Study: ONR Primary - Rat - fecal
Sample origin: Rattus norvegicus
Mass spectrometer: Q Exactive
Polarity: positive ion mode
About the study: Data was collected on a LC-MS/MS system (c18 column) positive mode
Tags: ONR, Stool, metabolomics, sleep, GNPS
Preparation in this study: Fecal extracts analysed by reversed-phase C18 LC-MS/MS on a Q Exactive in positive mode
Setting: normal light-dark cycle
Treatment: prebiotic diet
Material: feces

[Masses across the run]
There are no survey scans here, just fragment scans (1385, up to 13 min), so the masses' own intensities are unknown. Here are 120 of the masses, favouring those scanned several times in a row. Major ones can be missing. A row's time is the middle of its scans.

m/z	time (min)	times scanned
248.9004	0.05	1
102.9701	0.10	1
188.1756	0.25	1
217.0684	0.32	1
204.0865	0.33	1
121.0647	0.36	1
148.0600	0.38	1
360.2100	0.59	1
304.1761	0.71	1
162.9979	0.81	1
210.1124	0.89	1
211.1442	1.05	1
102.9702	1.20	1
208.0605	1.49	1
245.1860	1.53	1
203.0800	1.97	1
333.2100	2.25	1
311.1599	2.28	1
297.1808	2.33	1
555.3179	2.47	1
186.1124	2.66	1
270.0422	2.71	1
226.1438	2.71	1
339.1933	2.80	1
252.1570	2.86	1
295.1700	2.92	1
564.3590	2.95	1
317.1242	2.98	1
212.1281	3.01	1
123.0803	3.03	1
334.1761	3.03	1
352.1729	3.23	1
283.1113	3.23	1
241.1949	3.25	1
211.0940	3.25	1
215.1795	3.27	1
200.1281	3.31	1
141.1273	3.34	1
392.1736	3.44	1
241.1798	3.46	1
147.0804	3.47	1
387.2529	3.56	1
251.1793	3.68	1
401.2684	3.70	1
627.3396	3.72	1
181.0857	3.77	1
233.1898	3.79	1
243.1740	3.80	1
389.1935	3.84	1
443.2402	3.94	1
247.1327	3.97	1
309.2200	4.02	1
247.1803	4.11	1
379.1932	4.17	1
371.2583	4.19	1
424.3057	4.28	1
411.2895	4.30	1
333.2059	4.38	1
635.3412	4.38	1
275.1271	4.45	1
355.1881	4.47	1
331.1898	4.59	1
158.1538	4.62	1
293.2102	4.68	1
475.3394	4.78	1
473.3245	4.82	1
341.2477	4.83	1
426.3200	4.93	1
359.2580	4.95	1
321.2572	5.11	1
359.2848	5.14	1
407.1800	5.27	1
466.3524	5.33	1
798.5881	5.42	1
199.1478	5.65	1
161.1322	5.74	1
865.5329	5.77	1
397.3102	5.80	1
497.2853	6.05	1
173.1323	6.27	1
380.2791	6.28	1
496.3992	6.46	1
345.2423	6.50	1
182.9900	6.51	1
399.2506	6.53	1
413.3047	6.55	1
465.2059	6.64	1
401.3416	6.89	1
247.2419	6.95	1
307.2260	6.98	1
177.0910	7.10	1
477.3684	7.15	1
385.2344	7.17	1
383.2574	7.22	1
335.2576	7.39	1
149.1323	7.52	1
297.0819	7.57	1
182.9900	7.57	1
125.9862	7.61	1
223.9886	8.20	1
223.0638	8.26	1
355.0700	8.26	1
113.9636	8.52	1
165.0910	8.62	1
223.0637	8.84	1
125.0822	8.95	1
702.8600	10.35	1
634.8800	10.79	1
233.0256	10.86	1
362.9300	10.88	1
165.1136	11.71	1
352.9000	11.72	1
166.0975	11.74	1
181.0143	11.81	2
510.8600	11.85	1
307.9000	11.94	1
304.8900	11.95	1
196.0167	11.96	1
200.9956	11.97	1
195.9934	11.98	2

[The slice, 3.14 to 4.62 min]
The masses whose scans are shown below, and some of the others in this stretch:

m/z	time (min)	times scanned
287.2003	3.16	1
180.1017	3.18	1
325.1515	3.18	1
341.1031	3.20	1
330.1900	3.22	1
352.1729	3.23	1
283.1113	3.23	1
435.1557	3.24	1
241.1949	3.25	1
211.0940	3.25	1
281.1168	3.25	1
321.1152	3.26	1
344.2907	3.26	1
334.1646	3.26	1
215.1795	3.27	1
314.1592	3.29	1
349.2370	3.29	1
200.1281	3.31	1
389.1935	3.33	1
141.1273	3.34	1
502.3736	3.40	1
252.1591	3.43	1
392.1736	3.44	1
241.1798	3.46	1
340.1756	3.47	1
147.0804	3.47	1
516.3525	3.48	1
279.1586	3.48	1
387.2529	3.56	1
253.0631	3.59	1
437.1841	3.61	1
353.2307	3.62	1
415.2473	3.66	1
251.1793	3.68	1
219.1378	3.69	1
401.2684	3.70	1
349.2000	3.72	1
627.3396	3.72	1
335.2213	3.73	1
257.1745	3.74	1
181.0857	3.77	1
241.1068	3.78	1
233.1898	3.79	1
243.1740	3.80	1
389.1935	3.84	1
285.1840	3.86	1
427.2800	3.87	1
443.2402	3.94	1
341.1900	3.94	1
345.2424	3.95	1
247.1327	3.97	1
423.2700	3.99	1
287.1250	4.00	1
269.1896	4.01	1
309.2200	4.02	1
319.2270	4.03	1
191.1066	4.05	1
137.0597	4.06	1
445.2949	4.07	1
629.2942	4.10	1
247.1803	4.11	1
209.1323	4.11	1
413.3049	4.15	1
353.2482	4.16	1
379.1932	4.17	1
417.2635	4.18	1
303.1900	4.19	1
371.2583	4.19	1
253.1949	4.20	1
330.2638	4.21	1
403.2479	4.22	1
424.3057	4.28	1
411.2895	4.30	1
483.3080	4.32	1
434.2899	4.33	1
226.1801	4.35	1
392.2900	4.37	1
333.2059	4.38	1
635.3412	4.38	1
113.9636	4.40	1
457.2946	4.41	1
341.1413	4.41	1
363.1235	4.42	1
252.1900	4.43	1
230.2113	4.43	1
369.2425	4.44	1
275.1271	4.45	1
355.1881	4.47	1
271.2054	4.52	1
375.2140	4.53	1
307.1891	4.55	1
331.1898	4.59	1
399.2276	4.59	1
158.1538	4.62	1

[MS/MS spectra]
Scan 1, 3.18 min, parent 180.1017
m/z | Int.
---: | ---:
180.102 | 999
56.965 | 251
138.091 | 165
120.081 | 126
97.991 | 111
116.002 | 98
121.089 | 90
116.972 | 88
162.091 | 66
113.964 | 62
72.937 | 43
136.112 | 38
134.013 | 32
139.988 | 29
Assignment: Ion formula C10H14NO2+; adduct and structure open. A better scan would help confirm this.

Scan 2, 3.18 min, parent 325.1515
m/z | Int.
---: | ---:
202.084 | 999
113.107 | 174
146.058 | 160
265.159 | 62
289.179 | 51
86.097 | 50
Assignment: Best ion formula, uncertain: C17H22N2NaO3+. A better scan would help confirm this.
Peak assignments:
  202.084 C10H13NNaO2+
  146.058 C7H9NNaO+
  113.107 C6H13N2+
  86.097 C5H12N+

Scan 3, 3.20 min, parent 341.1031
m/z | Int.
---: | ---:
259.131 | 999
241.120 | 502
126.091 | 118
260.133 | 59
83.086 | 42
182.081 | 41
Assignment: Small ions: 126.091 C7H12NO+. No confident formula. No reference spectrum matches.

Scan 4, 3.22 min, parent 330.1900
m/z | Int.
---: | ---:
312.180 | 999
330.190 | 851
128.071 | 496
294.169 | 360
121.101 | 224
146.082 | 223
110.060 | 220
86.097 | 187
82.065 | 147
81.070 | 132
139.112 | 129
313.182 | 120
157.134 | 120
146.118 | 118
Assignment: Formula only (level 4): C16H27NO6, [M+H]+.
Peak assignments:
  330.190 C16H28NO6+ (precursor)
  312.180 C16H26NO5+ (loss of H2O)
  294.169 C16H24NO4+ (loss of 2 H2O)
  146.118 C7H16NO2+
  146.082 C6H12NO3+
  139.112 C9H15O+
  128.071 C6H10NO2+
  121.101 C9H13+
  110.060 C6H8NO+
  86.097 C5H12N+
  82.065 C5H8N+
  81.070 C6H9+

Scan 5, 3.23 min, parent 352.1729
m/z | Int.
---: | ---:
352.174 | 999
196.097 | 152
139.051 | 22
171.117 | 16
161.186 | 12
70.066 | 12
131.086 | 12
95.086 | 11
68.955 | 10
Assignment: Elutes with scan 4, and the two masses fit one molecule, C16H27NO6, as [M+H]+ there and [M+Na]+ here. The ion is then C16H27NNaO6+.
Peak assignments:
  352.174 C16H27NNaO6+ (precursor)
  196.097 C10H14NO3+
  171.117 C13H15+
  131.086 C10H11+
  95.086 C7H11+
  70.066 C4H8N+
Chance of each structure for C16H27NO6 [M+Na]+:
  Gabapentin enacarbil, CC(OC(=O)NCC1(CC(=O)O)CCCCC1)OC(=O)C(C)C, p=0.11
  not listed, p=0.89

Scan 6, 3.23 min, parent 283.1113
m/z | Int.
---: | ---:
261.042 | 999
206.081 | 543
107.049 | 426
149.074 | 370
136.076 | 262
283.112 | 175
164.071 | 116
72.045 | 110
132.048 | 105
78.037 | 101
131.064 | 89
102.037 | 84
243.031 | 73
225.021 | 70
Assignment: Likely formula C13H18N2O3S ([M+H]+, ion C13H19N2O3S+). Class: Carboxylic acids and derivatives.
Peak assignments:
  283.112 C13H19N2O3S+ (precursor)
  206.081 C11H12NO3+ (loss of C2H7NS)
  164.071 C9H10NO2+
  149.074 C5H13N2OS+
  136.076 C8H10NO+
  132.048 C5H10NOS+
  131.064 C5H11N2S+
  107.049 C7H7O+
  102.037 C4H8NS+
  78.037 C2H8NS+
  72.045 C3H6NO+
Chance of each structure for C13H18N2O3S [M+H]+:
  O=C(CCNC(=O)Cc1ccc(O)cc1)NCCS (in silico), p=0.19
  not listed, p=0.81

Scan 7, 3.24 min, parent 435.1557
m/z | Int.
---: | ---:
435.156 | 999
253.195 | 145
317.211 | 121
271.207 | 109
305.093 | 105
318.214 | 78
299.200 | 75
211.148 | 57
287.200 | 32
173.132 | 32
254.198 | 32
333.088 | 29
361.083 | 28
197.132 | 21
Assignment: Best ion formula, uncertain: C19H28N2NaO6S+. A better scan would help confirm this.

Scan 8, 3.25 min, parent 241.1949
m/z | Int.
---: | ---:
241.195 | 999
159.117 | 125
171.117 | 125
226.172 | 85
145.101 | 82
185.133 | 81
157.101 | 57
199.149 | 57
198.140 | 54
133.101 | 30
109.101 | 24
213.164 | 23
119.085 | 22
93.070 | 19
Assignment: Ion formula C18H25+; adduct and structure open.
Peak assignments:
  241.195 C18H25+ (precursor)
  226.172 C17H22+•
  213.164 C16H21+ (loss of C2H4)
  199.149 C15H19+ (loss of C3H6)
  198.140 C15H18+•
  185.133 C14H17+ (loss of C4H8)
  171.117 C13H15+ (loss of C5H10)
  159.117 C12H15+ (loss of C6H10)
  157.101 C12H13+ (loss of C6H12)
  145.101 C11H13+ (loss of C7H12)
  133.101 C10H13+
  119.085 C9H11+
  109.101 C8H13+
  93.070 C7H9+
Chance of each structure for C18H26O [M+H-H2O]+:
  1,1,4a,6,7-pentamethyl-3,4,9,9a-tetrahydro-2H-fluoren-9-ol, Cc1cc2c(cc1C)C1(C)CCCC(C)(C)C1C2O, p=0.11
  not listed, p=0.89

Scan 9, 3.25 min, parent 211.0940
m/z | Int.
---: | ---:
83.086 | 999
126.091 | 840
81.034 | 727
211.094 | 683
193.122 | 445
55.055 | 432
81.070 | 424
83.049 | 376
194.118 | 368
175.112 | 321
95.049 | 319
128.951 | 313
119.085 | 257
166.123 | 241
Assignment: Tentatively Azelaic acid, O=C(O)CCCCCCCC(=O)O or a related isomer (C9H16O4, [M+Na]+).
Peak assignments:
  211.094 C9H16NaO4+ (precursor)
  119.085 C9H11+
  95.049 C6H7O+
  83.086 C6H11+
  83.049 C5H7O+
  81.070 C6H9+
  81.034 C5H5O+
  55.055 C4H7+
Chance of each structure for C9H16O4 [M+Na]+:
  Azelaic acid, O=C(O)CCCCCCCC(=O)O, p=0.28
  Suberic acid monomethyl ester, COC(=O)CCCCCCC(=O)O, p=0.05
  not listed, p=0.67

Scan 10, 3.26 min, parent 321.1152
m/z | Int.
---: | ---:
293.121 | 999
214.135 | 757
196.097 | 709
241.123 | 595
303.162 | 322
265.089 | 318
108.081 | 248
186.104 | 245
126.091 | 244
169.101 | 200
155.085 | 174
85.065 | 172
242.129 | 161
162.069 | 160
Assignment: Precursor loses CO to 293.121. Small ions: 169.101 C13H13+, 155.085 C12H11+, 126.091 C7H12NO+, 108.081 C7H10N+, 85.065 C5H9O+. No confident formula. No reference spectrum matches.

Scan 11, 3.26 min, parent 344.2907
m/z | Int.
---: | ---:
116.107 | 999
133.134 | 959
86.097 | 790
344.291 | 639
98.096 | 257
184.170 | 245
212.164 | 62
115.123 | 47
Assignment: Likely formula C18H37N3O3 ([M+H]+, ion C18H38N3O3+). Class: Carboxylic acids and derivatives.
Peak assignments:
  344.291 C18H38N3O3+ (precursor)
  212.164 C12H22NO2+
  184.170 C11H22NO+
  133.134 C6H17N2O+
  116.107 C6H14NO+
  115.123 C6H15N2+
  98.096 C6H12N+
  86.097 C5H12N+

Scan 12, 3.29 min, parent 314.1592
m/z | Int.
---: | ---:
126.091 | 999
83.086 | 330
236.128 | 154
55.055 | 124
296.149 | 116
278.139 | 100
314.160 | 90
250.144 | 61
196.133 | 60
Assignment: Ion formula C15H24NO6+; adduct and structure open. Class: Carboxylic acids and derivatives.
Peak assignments:
  314.160 C15H24NO6+ (precursor)
  296.149 C15H22NO5+ (loss of H2O)
  278.139 C15H20NO4+ (loss of 2 H2O)
  250.144 C14H20NO3+ (loss of CH2O2 + H2O)
  236.128 C13H18NO3+ (loss of C2H6O3)
  196.133 C11H18NO2+
  126.091 C7H12NO+
  83.086 C6H11+
  55.055 C4H7+

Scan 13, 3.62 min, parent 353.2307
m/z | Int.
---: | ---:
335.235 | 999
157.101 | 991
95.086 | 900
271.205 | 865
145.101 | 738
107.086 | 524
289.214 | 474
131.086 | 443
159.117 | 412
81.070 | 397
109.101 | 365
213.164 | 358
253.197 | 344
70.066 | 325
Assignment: Small ions: 159.117 C12H15+, 157.101 C12H13+, 145.101 C11H13+, 131.086 C10H11+, 109.101 C8H13+, 107.086 C8H11+, 95.086 C7H11+, 81.070 C6H9+, 70.066 C4H8N+. No confident formula. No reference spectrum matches.

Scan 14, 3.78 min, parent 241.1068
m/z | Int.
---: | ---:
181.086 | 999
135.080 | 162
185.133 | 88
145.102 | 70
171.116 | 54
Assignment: Likely formula C12H16O5 ([M+H]+, ion C12H17O5+).
Peak assignments:
  181.086 C10H13O3+ (loss of C2H4O2)
  145.102 C11H13+ (loss of CH4O5)
  135.080 C9H11O+

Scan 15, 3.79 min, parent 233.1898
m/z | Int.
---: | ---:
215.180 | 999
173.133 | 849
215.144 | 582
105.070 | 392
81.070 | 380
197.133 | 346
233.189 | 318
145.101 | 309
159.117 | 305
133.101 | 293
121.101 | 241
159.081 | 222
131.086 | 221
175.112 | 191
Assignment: Ion formula C16H25O+; adduct and structure open. A better scan would help confirm this.
Peak assignments:
  233.189 C16H25O+ (precursor)
  215.180 C16H23+ (loss of H2O)
  175.112 C12H15O+ (loss of C4H10)
  173.133 C13H17+ (loss of C3H8O)
  159.117 C12H15+ (loss of C4H10O)
  145.101 C11H13+ (loss of C5H12O)
  133.101 C10H13+
  131.086 C10H11+
  121.101 C9H13+
  105.070 C8H9+
  81.070 C6H9+

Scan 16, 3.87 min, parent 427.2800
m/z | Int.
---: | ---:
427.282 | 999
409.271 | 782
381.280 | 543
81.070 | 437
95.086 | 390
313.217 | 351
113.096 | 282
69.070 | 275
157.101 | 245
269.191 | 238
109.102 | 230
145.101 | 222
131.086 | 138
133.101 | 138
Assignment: Small ions: 157.101 C12H13+, 145.101 C11H13+, 133.101 C10H13+, 131.086 C10H11+, 113.096 C7H13O+, 109.102 C8H13+, 95.086 C7H11+, 81.070 C6H9+, 69.070 C5H9+. No confident formula. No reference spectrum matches.

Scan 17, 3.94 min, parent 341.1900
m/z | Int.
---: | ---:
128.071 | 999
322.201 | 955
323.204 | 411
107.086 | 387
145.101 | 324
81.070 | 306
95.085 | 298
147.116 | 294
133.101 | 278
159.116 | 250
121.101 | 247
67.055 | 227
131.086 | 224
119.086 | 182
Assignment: Small ions: 133.101 C10H13+, 131.086 C10H11+, 128.071 C6H10NO2+, 121.101 C9H13+, 119.086 C9H11+, 107.086 C8H11+, 95.085 C7H11+, 81.070 C6H9+, 67.055 C5H7+. No confident formula. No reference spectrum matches.

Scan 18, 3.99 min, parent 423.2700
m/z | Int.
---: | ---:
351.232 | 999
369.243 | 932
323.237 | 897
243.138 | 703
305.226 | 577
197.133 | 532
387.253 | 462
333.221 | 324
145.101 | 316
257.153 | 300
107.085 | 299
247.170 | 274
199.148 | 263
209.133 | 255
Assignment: Small ions: 145.101 C11H13+, 107.085 C8H11+. No confident formula. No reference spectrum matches.

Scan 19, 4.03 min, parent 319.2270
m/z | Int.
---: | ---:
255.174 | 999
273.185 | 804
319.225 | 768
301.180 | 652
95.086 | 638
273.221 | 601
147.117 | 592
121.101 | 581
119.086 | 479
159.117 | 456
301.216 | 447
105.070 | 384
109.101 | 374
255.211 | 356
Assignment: Likely formula C20H30O3 ([M+H]+, ion C20H31O3+).
Peak assignments:
  319.225 C20H31O3+ (precursor)
  301.216 C20H29O2+ (loss of H2O)
  273.221 C19H29O+ (loss of CH2O2)
  273.185 C18H25O2+ (loss of C2H6O)
  255.211 C19H27+ (loss of CH2O2 + H2O)
  255.174 C18H23O+
  159.117 C12H15+
  147.117 C11H15+
  121.101 C9H13+
  119.086 C9H11+
  109.101 C8H13+
  105.070 C8H9+
  95.086 C7H11+
Chance of each structure for C20H30O3 [M+H]+:
  7alpha-Hydroxykaur-16-en-19-oic acid, C=C1CC23CC1CCC2C1(C)CCCC(C)(C(=O)O)C1CC3O, p=0.09
  Steviol, C=C1CC23CCC4C(C)(C(=O)O)CCCC4(C)C2CCC1(O)C3, p=0.08
  Isosteviol, CC12CCC3C(CCC4C(C)(C(=O)O)CCCC34C)(CC1=O)C2, p=0.07
  not listed, p=0.76

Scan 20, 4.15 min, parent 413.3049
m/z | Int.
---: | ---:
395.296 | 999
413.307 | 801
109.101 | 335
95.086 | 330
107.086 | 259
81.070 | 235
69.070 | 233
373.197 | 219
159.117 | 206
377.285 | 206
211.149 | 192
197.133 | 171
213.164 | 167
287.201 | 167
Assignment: Level 3: related to the [M+H-H2O]+ ion of 9-acetyl-17-hydroxy-10,14-dimethyl-20-oxahexacyclo[11.9.0.0<2,10>.0<4,9>.0<14, 19>.0<19,21>]docosane, CC(=O)C12CCCCC1CC1C3CC4OC45CC(O)CCC5(C)C3CCC12C, with +C2H4O (+44.0262 Da). 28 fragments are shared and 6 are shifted. Ion formula C27H41O3+. Treat the relationship as a lead only.
Peak assignments:
  413.307 C27H41O3+ (precursor)
  395.296 C27H39O2+ (loss of H2O)
  377.285 C27H37O+ (loss of 2 H2O)
  213.164 C16H21+
  211.149 C16H19+
  197.133 C15H17+
  159.117 C12H15+
  109.101 C8H13+
  107.086 C8H11+
  95.086 C7H11+
  81.070 C6H9+

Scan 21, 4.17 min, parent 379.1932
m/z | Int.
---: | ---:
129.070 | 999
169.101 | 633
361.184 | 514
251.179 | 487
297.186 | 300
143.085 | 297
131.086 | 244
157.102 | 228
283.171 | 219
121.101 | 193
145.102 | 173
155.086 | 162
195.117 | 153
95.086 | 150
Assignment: Best ion formula, uncertain: C21H31O4S+. This ion alone may not settle the call.
Peak assignments:
  361.184 C21H29O3S+ (loss of H2O)
  297.186 C20H25O2+
  283.171 C19H23O2+
  251.179 C19H23+
  195.117 C15H15+
  169.101 C13H13+
  157.102 C12H13+
  155.086 C12H11+
  145.102 C11H13+
  143.085 C11H11+
  131.086 C10H11+
  129.070 C10H9+
  121.101 C9H13+
  95.086 C7H11+

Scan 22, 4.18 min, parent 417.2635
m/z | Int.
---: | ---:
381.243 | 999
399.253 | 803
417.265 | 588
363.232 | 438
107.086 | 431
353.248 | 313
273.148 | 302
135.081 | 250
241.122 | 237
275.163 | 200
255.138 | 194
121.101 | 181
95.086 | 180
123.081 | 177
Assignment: Ion formula C25H37O5+; adduct and structure open. Class: Prenol lipids.
Peak assignments:
  417.265 C25H37O5+ (precursor)
  399.253 C25H35O4+ (loss of H2O)
  381.243 C25H33O3+ (loss of 2 H2O)
  363.232 C25H31O2+ (loss of 3 H2O)
  353.248 C24H33O2+ (loss of CH2O2 + H2O)
  273.148 C17H21O3+
  255.138 C17H19O2+
  241.122 C16H17O2+
  135.081 C9H11O+
  123.081 C8H11O+
  121.101 C9H13+
  107.086 C8H11+
  95.086 C7H11+

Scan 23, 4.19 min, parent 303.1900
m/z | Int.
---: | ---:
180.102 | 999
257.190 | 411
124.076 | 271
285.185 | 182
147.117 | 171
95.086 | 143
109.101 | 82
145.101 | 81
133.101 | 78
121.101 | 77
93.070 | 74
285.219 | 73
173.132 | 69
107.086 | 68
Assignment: Small ions: 173.132 C13H17+, 147.117 C11H15+, 145.101 C11H13+, 133.101 C10H13+, 124.076 C7H10NO+, 121.101 C9H13+, 109.101 C8H13+, 107.086 C8H11+, 95.086 C7H11+, 93.070 C7H9+. No confident formula. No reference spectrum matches.

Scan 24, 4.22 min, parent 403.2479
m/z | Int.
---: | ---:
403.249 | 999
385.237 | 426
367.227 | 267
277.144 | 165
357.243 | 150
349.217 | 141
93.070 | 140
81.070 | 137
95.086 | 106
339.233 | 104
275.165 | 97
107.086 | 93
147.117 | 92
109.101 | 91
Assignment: Ion formula C24H35O5+; adduct and structure open. Class: Steroids and steroid derivatives.
Peak assignments:
  403.249 C24H35O5+ (precursor)
  385.237 C24H33O4+ (loss of H2O)
  367.227 C24H31O3+ (loss of 2 H2O)
  357.243 C23H33O3+ (loss of CH2O2)
  349.217 C24H29O2+ (loss of 3 H2O)
  339.233 C23H31O2+ (loss of CH2O2 + H2O)
  277.144 C16H21O4+
  275.165 C17H23O3+
  147.117 C11H15+
  109.101 C8H13+
  107.086 C8H11+
  95.086 C7H11+
  93.070 C7H9+
  81.070 C6H9+

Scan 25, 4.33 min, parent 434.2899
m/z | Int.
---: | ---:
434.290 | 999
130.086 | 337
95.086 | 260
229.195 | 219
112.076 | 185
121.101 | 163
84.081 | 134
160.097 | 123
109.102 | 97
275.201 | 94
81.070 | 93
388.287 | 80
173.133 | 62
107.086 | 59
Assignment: Ion formula C25H40NO5+; adduct and structure open.
Peak assignments:
  434.290 C25H40NO5+ (precursor)
  275.201 C18H27O2+
  229.195 C17H25+
  173.133 C13H17+
  160.097 C7H14NO3+
  130.086 C6H12NO2+
  121.101 C9H13+
  112.076 C6H10NO+
  109.102 C8H13+
  107.086 C8H11+
  95.086 C7H11+
  84.081 C5H10N+
  81.070 C6H9+

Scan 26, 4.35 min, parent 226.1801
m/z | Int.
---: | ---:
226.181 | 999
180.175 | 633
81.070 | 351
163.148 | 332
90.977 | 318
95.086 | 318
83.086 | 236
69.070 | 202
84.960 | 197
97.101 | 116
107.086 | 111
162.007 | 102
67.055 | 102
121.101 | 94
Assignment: Ion formula C13H24NO2+; adduct and structure open.
Peak assignments:
  226.181 C13H24NO2+ (precursor)
  180.175 C12H22N+ (loss of CH2O2)
  163.148 C12H19+ (loss of CH5NO2)
  121.101 C9H13+
  107.086 C8H11+
  97.101 C7H13+
  95.086 C7H11+
  83.086 C6H11+
  81.070 C6H9+
  69.070 C5H9+
  67.055 C5H7+

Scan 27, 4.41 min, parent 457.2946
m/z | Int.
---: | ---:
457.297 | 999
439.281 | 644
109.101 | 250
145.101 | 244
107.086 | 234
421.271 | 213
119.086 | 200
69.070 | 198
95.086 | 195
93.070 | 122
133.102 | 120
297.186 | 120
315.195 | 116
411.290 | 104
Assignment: Ion formula C28H41O5+; adduct and structure open.
Peak assignments:
  457.297 C28H41O5+ (precursor)
  411.290 C27H39O3+ (loss of CH2O2)
  315.195 C20H27O3+
  297.186 C20H25O2+
  145.101 C11H13+
  133.102 C10H13+
  119.086 C9H11+
  109.101 C8H13+
  107.086 C8H11+
  95.086 C7H11+
  93.070 C7H9+
  69.070 C5H9+

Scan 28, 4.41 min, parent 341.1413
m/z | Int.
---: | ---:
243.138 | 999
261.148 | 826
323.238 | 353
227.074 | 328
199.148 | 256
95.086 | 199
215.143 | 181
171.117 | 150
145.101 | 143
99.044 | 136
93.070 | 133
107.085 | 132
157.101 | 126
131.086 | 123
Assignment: Ion formula C17H25O5S+; adduct and structure open. This ion alone may not settle the call.
Peak assignments:
  261.148 C16H21O3+ (loss of CH4O2S)
  243.138 C16H19O2+
  227.074 C11H15O3S+
  215.143 C15H19O+
  199.148 C15H19+
  171.117 C13H15+
  157.101 C12H13+
  145.101 C11H13+
  131.086 C10H11+
  107.085 C8H11+
  99.044 C5H7O2+
  95.086 C7H11+
  93.070 C7H9+

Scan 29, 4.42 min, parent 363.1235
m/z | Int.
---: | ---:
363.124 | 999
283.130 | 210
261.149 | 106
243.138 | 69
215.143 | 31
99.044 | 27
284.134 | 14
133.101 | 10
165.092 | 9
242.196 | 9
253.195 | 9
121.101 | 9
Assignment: Likely formula C17H24O5S ([M+Na]+, ion C17H24NaO5S+). This ion alone may not settle the call.
Peak assignments:
  363.124 C17H24NaO5S+ (precursor)
  283.130 C16H20NaO3+ (loss of CH4O2S)
  261.149 C16H21O3+
  243.138 C16H19O2+
  215.143 C15H19O+
  165.092 C10H13O2+
  133.101 C10H13+
  121.101 C9H13+
  99.044 C5H7O2+

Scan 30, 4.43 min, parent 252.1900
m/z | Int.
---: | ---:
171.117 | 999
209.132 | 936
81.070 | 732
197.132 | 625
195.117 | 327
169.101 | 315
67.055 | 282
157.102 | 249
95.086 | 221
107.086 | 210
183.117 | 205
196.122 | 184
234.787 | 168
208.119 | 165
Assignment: No confident formula. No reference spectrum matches.

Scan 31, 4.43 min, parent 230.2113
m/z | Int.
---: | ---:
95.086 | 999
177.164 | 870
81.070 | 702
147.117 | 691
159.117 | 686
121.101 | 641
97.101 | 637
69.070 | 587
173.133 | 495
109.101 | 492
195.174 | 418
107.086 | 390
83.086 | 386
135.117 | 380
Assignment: Ion formula C13H28NO2+; adduct and structure open.
Peak assignments:
  195.174 C13H23O+ (loss of H2O + NH3)
  177.164 C13H21+ (loss of 2 H2O + NH3)
  135.117 C10H15+
  121.101 C9H13+
  109.101 C8H13+
  107.086 C8H11+
  97.101 C7H13+
  95.086 C7H11+
  83.086 C6H11+
  81.070 C6H9+
  69.070 C5H9+

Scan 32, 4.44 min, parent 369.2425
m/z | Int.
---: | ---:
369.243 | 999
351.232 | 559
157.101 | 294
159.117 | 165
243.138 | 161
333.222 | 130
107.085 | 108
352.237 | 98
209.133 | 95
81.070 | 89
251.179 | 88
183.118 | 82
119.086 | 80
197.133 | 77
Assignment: Level 3: related to the [M+H-2H2O]+ ion of Muricholic acid, CC(CCC(=O)O)C1CCC2C3C(O)C(O)C4CC(O)CCC4(C)C3CCC12C, with -H4 (-4.0313 Da). (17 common, 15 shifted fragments) That gives C24H33O3+. The link is tentative.
Peak assignments:
  369.243 C24H33O3+ (precursor)
  351.232 C24H31O2+ (loss of H2O)
  333.222 C24H29O+ (loss of 2 H2O)
  251.179 C19H23+
  209.133 C16H17+
  183.118 C14H15+
  159.117 C12H15+
  157.101 C12H13+
  119.086 C9H11+
  107.085 C8H11+
  81.070 C6H9+

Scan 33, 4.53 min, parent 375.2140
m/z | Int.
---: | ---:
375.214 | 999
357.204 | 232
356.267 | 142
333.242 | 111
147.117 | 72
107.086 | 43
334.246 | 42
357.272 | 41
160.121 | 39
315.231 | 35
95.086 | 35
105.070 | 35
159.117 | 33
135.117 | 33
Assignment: Likely formula C20H32O5 ([M+Na]+, ion C20H32NaO5+).
Peak assignments:
  375.214 C20H32NaO5+ (precursor)
  357.204 C20H30NaO4+ (loss of H2O)
  159.117 C12H15+
  147.117 C11H15+
  135.117 C10H15+
  107.086 C8H11+
  105.070 C8H9+
  95.086 C7H11+

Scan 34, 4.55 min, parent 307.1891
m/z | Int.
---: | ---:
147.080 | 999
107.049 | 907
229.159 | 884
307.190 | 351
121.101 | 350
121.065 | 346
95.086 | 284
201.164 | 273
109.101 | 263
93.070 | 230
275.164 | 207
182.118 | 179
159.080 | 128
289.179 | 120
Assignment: Likely formula C18H26O4 ([M+H]+, ion C18H27O4+).
Peak assignments:
  307.190 C18H27O4+ (precursor)
  275.164 C17H23O3+ (loss of CH4O)
  229.159 C16H21O+ (loss of C2H6O3)
  201.164 C15H21+
  159.080 C11H11O+
  147.080 C10H11O+
  121.101 C9H13+
  121.065 C8H9O+
  109.101 C8H13+
  107.049 C7H7O+
  95.086 C7H11+
  93.070 C7H9+

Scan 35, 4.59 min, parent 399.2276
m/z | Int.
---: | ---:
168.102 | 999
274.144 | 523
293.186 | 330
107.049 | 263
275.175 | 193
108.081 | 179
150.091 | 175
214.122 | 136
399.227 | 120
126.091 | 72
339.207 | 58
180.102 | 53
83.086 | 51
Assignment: Likely formula C23H30N2O4 ([M+H]+, ion C23H31N2O4+).
Peak assignments:
  399.227 C23H31N2O4+ (precursor)
  339.207 C21H27N2O2+ (loss of C2H4O2)
  293.186 C16H25N2O3+
  275.175 C16H23N2O2+
  274.144 C16H20NO3+
  214.122 C14H16NO+
  180.102 C10H14NO2+
  168.102 C9H14NO2+
  150.091 C9H12NO+
  126.091 C7H12NO+
  108.081 C7H10N+
  107.049 C7H7O+
  83.086 C6H11+

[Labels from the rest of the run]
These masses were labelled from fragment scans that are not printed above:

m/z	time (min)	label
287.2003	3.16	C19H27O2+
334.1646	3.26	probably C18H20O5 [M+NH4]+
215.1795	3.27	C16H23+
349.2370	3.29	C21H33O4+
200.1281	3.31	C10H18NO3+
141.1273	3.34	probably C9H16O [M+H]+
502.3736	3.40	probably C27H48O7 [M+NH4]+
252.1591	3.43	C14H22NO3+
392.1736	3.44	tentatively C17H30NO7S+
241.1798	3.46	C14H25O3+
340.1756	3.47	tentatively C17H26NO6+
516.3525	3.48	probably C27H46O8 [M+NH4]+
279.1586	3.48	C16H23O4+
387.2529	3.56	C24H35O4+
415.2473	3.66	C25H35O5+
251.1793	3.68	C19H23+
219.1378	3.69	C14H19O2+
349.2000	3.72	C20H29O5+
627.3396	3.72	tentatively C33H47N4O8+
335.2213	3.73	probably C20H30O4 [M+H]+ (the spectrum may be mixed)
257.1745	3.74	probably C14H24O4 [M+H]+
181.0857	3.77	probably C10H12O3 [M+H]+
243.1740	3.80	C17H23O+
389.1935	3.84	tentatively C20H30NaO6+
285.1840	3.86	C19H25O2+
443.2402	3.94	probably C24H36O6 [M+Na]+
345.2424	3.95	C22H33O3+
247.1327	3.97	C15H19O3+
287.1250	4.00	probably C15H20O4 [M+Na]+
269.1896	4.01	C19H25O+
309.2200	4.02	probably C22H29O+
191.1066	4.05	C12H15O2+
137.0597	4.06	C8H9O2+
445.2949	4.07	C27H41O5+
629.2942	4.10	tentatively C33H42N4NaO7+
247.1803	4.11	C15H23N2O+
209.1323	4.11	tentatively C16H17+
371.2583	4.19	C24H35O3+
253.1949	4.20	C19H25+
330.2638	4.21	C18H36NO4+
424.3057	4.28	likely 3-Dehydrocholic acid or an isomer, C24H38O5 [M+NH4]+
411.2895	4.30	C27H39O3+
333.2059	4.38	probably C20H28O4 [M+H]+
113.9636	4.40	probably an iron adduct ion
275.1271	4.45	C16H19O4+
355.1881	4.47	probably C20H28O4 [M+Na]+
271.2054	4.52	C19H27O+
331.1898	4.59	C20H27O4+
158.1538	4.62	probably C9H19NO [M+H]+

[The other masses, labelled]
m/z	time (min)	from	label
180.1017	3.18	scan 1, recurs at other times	probably C10H14NO2+ (perhaps background, or a peak's tail)
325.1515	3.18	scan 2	tentatively C17H22N2NaO3+
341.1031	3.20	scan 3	no label
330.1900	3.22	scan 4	probably C16H27NO6 [M+H]+
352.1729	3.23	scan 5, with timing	probably [M+Na]+ of the molecule that gives 330.1900 (C16H27NO6)
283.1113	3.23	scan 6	probably C13H18N2O3S [M+H]+
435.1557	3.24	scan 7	tentatively C19H28N2NaO6S+
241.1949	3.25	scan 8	C18H25+
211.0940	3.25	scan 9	tentatively Azelaic acid or an isomer, C9H16O4 [M+Na]+
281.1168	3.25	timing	probably [M+H-2H2O]+ of the molecule that gives 334.1646 (C18H20O5)
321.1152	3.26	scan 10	no label
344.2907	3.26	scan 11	probably C18H37N3O3 [M+H]+
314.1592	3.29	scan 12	C15H24NO6+
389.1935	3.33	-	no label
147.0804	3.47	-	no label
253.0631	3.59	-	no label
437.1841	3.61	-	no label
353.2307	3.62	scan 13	no label
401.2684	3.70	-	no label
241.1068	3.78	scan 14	probably C12H16O5 [M+H]+
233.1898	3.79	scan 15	probably C16H25O+
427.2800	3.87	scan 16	no label
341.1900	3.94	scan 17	no label
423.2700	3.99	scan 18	no label
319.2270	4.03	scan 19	probably C20H30O3 [M+H]+
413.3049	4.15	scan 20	C27H41O3+
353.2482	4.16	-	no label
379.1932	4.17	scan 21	tentatively C21H31O4S+
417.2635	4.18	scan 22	C25H37O5+
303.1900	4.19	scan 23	no label
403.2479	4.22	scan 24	C24H35O5+
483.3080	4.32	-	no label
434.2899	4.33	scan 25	C25H40NO5+
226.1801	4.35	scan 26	C13H24NO2+
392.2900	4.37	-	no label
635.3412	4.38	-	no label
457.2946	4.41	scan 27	C28H41O5+
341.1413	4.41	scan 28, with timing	probably [M+H]+ of the molecule that gives 363.1235 (C17H24O5S)
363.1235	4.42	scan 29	probably C17H24O5S [M+Na]+
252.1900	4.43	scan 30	no label
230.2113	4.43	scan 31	C13H28NO2+
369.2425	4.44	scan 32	C24H33O3+
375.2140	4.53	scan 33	probably C20H32O5 [M+Na]+
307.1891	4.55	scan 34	probably C18H26O4 [M+H]+
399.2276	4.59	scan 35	probably C23H30N2O4 [M+H]+

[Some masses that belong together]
- At 3.22 min, 2 masses probably come from one molecule, C16H27NO6: 330.1900 [M+H]+ and 352.1729 [M+Na]+.
- At 3.26 min, 2 masses probably come from one molecule, C18H20O5: 334.1646 [M+NH4]+ and 281.1168 [M+H-2H2O]+.
- At 4.42 min, 2 masses probably come from one molecule, C17H24O5S: 363.1235 [M+Na]+ and 341.1413 [M+H]+.